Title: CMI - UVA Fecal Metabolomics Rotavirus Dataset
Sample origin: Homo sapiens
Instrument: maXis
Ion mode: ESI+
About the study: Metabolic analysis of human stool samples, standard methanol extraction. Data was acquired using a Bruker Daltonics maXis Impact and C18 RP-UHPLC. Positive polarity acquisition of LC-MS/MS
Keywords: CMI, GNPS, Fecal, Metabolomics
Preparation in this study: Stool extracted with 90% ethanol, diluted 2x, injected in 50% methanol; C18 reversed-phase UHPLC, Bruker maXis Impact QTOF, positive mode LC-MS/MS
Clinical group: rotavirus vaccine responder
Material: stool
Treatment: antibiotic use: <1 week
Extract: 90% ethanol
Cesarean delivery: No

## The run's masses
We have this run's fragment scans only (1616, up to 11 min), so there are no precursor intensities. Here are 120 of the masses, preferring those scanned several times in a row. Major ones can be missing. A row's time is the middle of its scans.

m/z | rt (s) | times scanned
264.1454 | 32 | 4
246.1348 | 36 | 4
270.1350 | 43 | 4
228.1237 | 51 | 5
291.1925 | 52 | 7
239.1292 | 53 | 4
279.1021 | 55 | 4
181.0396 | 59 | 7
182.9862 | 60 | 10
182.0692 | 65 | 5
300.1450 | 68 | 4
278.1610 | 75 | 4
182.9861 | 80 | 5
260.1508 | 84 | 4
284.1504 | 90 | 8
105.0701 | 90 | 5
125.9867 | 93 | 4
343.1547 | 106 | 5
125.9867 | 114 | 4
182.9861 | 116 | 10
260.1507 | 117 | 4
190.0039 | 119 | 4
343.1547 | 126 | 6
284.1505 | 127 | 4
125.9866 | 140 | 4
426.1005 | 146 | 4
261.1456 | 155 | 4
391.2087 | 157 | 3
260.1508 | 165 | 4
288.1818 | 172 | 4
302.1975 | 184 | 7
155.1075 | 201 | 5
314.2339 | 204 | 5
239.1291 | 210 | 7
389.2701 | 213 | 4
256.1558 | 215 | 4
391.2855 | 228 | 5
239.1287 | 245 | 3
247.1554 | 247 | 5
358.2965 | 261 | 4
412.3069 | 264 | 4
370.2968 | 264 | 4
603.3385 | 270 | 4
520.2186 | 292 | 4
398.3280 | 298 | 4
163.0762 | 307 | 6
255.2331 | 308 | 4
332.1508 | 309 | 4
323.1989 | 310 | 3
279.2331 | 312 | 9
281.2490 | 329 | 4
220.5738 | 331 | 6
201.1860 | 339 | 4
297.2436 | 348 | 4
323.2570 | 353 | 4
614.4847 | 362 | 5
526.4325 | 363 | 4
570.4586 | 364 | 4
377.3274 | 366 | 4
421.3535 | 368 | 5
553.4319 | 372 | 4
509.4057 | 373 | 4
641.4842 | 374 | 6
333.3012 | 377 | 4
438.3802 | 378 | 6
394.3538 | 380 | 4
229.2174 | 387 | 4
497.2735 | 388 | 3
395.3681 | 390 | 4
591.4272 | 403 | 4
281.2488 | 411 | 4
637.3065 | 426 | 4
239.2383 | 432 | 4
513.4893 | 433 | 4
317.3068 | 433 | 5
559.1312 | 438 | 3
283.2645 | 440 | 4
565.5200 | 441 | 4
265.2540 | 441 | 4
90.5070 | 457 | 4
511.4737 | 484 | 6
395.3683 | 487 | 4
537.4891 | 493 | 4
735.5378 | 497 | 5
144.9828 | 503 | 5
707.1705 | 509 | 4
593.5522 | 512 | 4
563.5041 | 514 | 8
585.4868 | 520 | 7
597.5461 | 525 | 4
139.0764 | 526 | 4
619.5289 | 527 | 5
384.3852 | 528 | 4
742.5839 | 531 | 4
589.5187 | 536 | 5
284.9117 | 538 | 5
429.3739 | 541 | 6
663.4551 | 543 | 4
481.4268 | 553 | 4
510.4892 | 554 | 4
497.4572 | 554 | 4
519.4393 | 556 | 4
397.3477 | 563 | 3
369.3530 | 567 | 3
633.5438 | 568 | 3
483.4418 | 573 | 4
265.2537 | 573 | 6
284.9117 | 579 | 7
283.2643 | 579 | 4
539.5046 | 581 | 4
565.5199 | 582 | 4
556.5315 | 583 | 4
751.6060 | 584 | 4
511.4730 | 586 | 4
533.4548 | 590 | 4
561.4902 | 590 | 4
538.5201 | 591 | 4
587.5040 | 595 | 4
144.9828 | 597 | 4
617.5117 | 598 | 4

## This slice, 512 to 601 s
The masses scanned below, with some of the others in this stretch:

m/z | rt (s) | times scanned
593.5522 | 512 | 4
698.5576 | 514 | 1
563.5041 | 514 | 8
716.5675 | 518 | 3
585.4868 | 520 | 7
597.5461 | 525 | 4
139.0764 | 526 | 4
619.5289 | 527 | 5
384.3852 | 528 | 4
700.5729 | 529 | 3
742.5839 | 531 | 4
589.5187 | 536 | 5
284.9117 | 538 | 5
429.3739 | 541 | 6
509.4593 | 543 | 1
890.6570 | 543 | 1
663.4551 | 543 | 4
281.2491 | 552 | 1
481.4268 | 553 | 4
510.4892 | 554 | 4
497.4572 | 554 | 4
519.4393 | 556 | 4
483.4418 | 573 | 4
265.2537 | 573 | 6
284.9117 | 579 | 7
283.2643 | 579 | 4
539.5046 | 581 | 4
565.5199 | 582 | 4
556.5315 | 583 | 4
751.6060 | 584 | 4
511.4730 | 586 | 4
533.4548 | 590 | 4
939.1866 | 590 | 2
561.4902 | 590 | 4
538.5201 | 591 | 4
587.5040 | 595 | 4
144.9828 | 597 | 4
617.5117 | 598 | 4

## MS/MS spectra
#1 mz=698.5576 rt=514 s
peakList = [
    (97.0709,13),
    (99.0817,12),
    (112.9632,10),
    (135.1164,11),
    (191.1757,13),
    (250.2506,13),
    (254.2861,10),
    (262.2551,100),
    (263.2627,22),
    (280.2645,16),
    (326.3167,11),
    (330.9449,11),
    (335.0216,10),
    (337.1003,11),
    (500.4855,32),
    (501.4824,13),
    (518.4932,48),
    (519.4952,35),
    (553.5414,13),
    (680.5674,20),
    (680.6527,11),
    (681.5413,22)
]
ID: Likely formula C40H75NO8 ([M+H]+, ion C40H76NO8+). Class: Sphingolipids.
Assigned peaks:
  519.4952 C38H63+
  518.4932 C34H64NO2+
  500.4855 C34H62NO+
  280.2645 C18H34NO+
  262.2551 C18H32N+
  254.2861 C17H36N+
  135.1164 C10H15+
  99.0817 C6H11O+

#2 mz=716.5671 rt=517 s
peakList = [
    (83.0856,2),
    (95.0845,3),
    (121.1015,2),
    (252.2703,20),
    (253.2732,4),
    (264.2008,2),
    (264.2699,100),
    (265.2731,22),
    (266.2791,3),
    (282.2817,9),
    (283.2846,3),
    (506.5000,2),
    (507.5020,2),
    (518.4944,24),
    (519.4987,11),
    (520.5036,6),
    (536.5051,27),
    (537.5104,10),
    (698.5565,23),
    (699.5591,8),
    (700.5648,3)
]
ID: Likely formula C40H77NO9 ([M+H]+, ion C40H78NO9+). Class: Sphingolipids.
Assigned peaks:
  698.5565 C40H76NO8+ (loss of H2O)
  536.5051 C34H66NO3+
  518.4944 C34H64NO2+
  282.2817 C18H36NO+
  264.2699 C18H34N+
  252.2703 C17H34N+

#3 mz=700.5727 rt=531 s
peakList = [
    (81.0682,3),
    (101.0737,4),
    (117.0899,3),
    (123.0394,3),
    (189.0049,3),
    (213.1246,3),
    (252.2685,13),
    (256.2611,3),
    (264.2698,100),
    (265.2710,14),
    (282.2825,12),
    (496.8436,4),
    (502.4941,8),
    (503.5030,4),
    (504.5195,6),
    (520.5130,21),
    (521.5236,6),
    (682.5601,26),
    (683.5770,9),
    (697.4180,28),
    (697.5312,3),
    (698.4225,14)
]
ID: Fragments are those of a hexosylceramide. Mass fits HexCer 18:1;O2/16:0, C40H77NO8, as [M+H]+. Double-bond positions are not determined.
Assigned peaks:
  682.5601 C40H76NO7+ (loss of H2O)
  520.5130 C34H66NO2+
  264.2698 C18H34N+
  252.2685 C17H34N+

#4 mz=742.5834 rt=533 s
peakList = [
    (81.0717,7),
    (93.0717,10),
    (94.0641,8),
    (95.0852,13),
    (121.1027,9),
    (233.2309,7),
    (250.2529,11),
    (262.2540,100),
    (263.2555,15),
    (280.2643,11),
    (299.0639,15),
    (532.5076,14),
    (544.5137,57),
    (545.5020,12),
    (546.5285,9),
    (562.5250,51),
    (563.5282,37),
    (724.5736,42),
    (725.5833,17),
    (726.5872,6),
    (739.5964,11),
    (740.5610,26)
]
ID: Likely formula C42H79NO9 ([M+H]+, ion C42H80NO9+). Class: Sphingolipids.
Assigned peaks:
  725.5833 C42H79NO8+•
  724.5736 C42H78NO8+ (loss of H2O)
  562.5250 C36H68NO3+
  546.5285 C36H68NO2+
  544.5137 C36H66NO2+
  532.5076 C35H66NO2+
  280.2643 C18H34NO+
  262.2540 C18H32N+
  250.2529 C17H32N+
  95.0852 C7H11+

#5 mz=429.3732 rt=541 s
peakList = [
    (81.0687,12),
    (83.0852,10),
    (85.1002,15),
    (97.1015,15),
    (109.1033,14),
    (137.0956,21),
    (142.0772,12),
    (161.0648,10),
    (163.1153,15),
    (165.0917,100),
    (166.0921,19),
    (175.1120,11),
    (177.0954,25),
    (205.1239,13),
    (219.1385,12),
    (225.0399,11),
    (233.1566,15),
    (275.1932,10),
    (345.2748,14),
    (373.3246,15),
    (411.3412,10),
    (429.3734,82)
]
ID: The ion is C29H49O2+.
Assigned peaks:
  429.3734 precursor
  219.1385 C14H19O2+
  205.1239 C13H17O2+
  175.1120 C12H15O+
  165.0917 C10H13O2+
  137.0956 C9H13O+
  97.1015 C7H13+
  83.0852 C6H11+

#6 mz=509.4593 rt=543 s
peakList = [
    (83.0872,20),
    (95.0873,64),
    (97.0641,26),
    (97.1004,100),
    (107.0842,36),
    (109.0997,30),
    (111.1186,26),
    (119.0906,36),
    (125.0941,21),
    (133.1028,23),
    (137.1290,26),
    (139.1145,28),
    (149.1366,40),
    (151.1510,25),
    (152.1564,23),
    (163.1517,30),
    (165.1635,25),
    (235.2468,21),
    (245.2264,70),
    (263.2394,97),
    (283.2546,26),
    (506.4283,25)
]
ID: Tentative composition C32H61O4+.

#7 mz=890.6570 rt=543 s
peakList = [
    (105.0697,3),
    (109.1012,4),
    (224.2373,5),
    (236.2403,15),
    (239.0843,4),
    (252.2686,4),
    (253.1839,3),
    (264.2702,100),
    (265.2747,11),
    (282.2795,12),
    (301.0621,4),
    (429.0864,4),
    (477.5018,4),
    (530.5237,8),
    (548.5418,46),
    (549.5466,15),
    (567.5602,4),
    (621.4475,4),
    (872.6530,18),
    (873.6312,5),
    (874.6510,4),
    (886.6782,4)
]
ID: Likely formula C48H91NO13 ([M+H]+, ion C48H92NO13+). Class: Sphingolipids.
Assigned peaks:
  873.6312 C48H89O13+ (loss of NH3)
  872.6530 C48H90NO12+ (loss of H2O)
  548.5418 C36H70NO2+
  282.2795 C18H36NO+
  264.2702 C18H34N+
  224.2373 C15H30N+
  109.1012 C8H13+

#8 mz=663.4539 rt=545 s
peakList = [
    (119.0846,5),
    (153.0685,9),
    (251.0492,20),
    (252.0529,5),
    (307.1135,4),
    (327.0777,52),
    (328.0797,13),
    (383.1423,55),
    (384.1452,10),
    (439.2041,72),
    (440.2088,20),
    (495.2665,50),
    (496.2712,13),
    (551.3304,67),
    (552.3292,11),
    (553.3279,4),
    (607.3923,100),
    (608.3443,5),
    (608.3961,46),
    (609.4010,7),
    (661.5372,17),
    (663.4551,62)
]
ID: [M+H]+ of C42H63O4P. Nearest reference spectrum Tris(2,4-di-tert-butylphenyl)phosphate, CC(C)(C)c1ccc(OP(=O)(Oc2ccc(C(C)(C)C)cc2C(C)(C)C)Oc2ccc(C(C)(C)C)cc2C(C)(C)C)c(C(C)(C)C)c1; the fit is partial, so an isomer is as likely. Compound class: Organic acids and derivatives > Organic phosphoric acids and derivatives.
Assigned peaks:
  663.4551 precursor
  607.3923 C38H56O4P+ (loss of C4H8)
  551.3304 C34H48O4P+
  495.2665 C30H40O4P+
  439.2041 C26H32O4P+
  383.1423 C22H24O4P+
  327.0777 C18H16O4P+

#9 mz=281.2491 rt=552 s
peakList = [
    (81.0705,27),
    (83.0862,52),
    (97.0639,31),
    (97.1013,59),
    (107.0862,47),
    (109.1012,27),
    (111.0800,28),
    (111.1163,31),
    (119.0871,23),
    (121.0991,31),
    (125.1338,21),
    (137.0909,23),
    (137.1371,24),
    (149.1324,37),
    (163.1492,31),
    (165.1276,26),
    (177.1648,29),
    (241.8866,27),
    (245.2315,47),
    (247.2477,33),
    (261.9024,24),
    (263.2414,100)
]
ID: The ion is C18H33O2+.

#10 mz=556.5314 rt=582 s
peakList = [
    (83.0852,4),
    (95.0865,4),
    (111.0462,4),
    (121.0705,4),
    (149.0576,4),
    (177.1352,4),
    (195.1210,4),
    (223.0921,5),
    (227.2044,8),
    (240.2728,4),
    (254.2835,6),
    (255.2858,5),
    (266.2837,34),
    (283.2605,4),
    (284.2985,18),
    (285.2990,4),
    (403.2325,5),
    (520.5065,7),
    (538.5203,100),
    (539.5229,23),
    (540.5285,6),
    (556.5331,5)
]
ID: Tentatively the lipid Cer 34:0;O3 (C34H69NO4, [M+H]+). This scan alone may not settle the call.
Assigned peaks:
  556.5331 precursor
  538.5203 C34H68NO3+ (loss of H2O)
  266.2837 C18H36N+

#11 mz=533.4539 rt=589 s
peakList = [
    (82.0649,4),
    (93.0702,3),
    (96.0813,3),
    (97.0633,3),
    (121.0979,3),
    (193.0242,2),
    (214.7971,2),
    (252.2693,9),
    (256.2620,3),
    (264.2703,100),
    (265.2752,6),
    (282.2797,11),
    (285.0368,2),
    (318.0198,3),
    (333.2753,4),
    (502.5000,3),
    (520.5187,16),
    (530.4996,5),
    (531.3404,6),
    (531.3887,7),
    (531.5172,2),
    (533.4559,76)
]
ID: Tentative composition C32H62NaO4+. This ion alone may not settle the call. Much of the strong signal is not assigned to this ion.

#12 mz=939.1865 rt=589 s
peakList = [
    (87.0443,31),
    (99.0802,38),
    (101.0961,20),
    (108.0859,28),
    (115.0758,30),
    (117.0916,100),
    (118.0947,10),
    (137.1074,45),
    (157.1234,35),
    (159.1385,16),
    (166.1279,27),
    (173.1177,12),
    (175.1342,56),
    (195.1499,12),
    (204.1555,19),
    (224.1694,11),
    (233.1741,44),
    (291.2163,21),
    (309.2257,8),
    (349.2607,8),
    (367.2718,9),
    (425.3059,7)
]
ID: Low-mass fragments fit 157.1234 C9H17O2+, 137.1074 C8H13N2+, 87.0443 C4H7O2+.

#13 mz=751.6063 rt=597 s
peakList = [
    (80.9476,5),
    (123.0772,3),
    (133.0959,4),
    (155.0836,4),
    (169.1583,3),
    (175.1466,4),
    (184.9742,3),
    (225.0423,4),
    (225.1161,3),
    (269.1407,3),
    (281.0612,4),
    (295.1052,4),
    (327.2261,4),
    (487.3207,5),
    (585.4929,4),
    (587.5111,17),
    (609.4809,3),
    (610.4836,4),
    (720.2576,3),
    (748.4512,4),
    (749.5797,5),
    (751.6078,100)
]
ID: Not annotated.

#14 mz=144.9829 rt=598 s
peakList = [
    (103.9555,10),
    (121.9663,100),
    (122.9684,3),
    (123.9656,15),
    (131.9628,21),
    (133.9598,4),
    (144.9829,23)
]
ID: Likely inorganic or metal-containing ion. This scan alone may not settle the call.

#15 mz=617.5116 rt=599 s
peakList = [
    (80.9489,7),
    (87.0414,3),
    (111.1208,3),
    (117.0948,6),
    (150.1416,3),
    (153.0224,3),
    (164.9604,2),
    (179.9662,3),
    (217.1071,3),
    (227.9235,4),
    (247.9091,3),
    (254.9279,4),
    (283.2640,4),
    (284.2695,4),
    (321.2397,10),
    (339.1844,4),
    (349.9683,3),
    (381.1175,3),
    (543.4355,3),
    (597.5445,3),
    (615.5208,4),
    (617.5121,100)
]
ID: Tentative composition C37H70NaO5+. This ion alone may not settle the call.

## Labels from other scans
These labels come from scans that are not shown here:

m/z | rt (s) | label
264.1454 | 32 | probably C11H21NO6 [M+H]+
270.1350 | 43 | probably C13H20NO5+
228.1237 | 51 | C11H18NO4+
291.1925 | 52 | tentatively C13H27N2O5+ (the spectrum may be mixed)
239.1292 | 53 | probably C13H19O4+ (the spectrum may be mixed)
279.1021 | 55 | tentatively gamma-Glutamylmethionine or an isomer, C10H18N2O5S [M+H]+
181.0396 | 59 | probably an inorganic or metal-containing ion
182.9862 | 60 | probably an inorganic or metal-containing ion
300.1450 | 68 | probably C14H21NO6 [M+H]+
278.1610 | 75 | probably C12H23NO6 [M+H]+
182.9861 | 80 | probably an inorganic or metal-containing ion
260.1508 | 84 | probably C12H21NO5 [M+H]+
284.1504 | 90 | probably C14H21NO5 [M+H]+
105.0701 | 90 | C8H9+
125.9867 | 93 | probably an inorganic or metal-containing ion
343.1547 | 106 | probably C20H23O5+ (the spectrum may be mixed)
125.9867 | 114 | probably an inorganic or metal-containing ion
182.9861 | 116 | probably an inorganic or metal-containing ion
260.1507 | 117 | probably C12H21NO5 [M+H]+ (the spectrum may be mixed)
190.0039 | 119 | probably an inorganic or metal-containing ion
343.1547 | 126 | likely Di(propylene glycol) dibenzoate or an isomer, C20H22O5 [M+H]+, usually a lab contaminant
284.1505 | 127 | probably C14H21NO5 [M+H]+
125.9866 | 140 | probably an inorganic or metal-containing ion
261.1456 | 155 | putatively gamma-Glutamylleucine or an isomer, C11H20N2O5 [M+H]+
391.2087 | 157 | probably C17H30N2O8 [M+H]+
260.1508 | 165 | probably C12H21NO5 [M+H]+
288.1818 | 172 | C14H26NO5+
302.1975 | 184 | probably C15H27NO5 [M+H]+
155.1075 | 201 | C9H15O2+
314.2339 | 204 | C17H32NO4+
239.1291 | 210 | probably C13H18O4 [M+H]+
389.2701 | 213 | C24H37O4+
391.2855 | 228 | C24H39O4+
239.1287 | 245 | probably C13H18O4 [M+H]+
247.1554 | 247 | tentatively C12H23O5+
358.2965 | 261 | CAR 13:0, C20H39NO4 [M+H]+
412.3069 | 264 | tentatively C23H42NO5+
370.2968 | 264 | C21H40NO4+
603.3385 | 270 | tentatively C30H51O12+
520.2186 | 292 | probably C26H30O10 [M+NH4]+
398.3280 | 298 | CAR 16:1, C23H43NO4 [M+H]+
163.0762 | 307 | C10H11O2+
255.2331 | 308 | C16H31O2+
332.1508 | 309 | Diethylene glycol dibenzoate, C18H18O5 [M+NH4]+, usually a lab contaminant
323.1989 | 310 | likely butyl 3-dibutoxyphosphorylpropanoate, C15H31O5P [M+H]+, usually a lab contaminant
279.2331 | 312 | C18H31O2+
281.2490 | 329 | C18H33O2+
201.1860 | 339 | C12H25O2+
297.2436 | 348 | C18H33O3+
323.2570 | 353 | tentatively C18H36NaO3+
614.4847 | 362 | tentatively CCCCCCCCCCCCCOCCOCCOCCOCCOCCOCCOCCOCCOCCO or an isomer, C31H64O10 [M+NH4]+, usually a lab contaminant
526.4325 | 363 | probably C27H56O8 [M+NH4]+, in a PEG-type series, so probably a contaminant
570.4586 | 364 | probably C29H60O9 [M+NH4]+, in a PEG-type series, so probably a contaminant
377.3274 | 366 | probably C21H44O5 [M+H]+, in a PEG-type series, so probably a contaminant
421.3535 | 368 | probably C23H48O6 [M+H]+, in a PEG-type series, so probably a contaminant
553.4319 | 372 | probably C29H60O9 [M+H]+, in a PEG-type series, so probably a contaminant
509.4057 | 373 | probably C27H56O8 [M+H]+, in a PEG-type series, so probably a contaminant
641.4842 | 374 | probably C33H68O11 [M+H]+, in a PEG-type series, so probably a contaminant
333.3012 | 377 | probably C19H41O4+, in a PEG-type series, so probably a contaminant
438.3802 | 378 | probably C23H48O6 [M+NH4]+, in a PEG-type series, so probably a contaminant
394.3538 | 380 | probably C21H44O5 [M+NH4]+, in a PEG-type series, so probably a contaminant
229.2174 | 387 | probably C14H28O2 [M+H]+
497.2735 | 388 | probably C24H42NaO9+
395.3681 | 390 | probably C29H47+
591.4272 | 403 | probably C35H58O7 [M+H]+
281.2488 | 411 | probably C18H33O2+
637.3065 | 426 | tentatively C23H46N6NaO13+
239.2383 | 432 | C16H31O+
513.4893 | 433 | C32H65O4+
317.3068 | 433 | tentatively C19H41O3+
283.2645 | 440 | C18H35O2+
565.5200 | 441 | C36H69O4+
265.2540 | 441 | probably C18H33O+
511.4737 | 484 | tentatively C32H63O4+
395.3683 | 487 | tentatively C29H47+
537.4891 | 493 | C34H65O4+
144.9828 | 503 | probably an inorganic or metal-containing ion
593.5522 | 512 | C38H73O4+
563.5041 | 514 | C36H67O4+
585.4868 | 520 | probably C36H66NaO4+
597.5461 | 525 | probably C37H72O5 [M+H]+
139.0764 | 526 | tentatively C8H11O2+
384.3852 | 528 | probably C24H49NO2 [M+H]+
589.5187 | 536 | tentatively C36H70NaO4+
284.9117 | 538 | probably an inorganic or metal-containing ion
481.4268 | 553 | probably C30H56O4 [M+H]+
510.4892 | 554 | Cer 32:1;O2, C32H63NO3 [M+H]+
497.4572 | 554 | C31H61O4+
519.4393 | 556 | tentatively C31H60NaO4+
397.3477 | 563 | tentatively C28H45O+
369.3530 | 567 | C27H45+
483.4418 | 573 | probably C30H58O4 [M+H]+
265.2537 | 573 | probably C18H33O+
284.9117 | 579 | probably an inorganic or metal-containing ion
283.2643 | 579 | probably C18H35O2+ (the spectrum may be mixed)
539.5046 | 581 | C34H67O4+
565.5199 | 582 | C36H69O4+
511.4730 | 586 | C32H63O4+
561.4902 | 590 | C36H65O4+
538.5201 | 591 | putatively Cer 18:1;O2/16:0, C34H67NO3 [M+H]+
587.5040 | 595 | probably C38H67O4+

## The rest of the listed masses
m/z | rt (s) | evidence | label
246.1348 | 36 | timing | probably [M+H-H2O]+ of the molecule that gives 264.1454 (C11H21NO6)
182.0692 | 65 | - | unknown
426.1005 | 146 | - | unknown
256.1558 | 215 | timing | probably [M+NH4]+ of the molecule that gives 239.1291 (C13H18O4)
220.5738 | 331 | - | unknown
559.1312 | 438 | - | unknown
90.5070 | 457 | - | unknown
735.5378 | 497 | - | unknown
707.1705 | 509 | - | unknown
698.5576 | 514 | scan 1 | probably C40H75NO8 [M+H]+
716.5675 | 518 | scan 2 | probably C40H77NO9 [M+H]+
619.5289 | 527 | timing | probably [M+Na]+ of the molecule that gives 597.5461 (C37H72O5)
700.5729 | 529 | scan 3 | HexCer 18:1;O2/16:0, C40H77NO8 [M+H]+
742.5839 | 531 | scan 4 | probably C42H79NO9 [M+H]+
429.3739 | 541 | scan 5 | C29H49O2+
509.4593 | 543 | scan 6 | tentatively C32H61O4+
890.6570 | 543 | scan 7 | probably C48H91NO13 [M+H]+
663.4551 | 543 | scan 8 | tentatively Tris(2,4-di-tert-butylphenyl)phosphate or an isomer, C42H63O4P [M+H]+, usually a lab contaminant
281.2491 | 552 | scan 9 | probably C18H33O2+
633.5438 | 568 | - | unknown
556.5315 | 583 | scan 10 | tentatively Cer 34:0;O3, C34H69NO4 [M+H]+
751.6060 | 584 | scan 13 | unknown
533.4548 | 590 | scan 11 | tentatively C32H62NaO4+ (the spectrum may be mixed)
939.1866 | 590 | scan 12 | unknown
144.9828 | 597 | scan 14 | probably an inorganic or metal-containing ion
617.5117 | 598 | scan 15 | tentatively C37H70NaO5+

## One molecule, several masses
- At 32 s, 2 masses probably come from one molecule, C11H21NO6: 264.1454 [M+H]+ and 246.1348 [M+H-H2O]+.
- At 210 s, 2 masses probably come from one molecule, C13H18O4: 239.1291 [M+H]+ and 256.1558 [M+NH4]+.
- At 525 s, 2 masses probably come from one molecule, C37H72O5: 597.5461 [M+H]+ and 619.5289 [M+Na]+.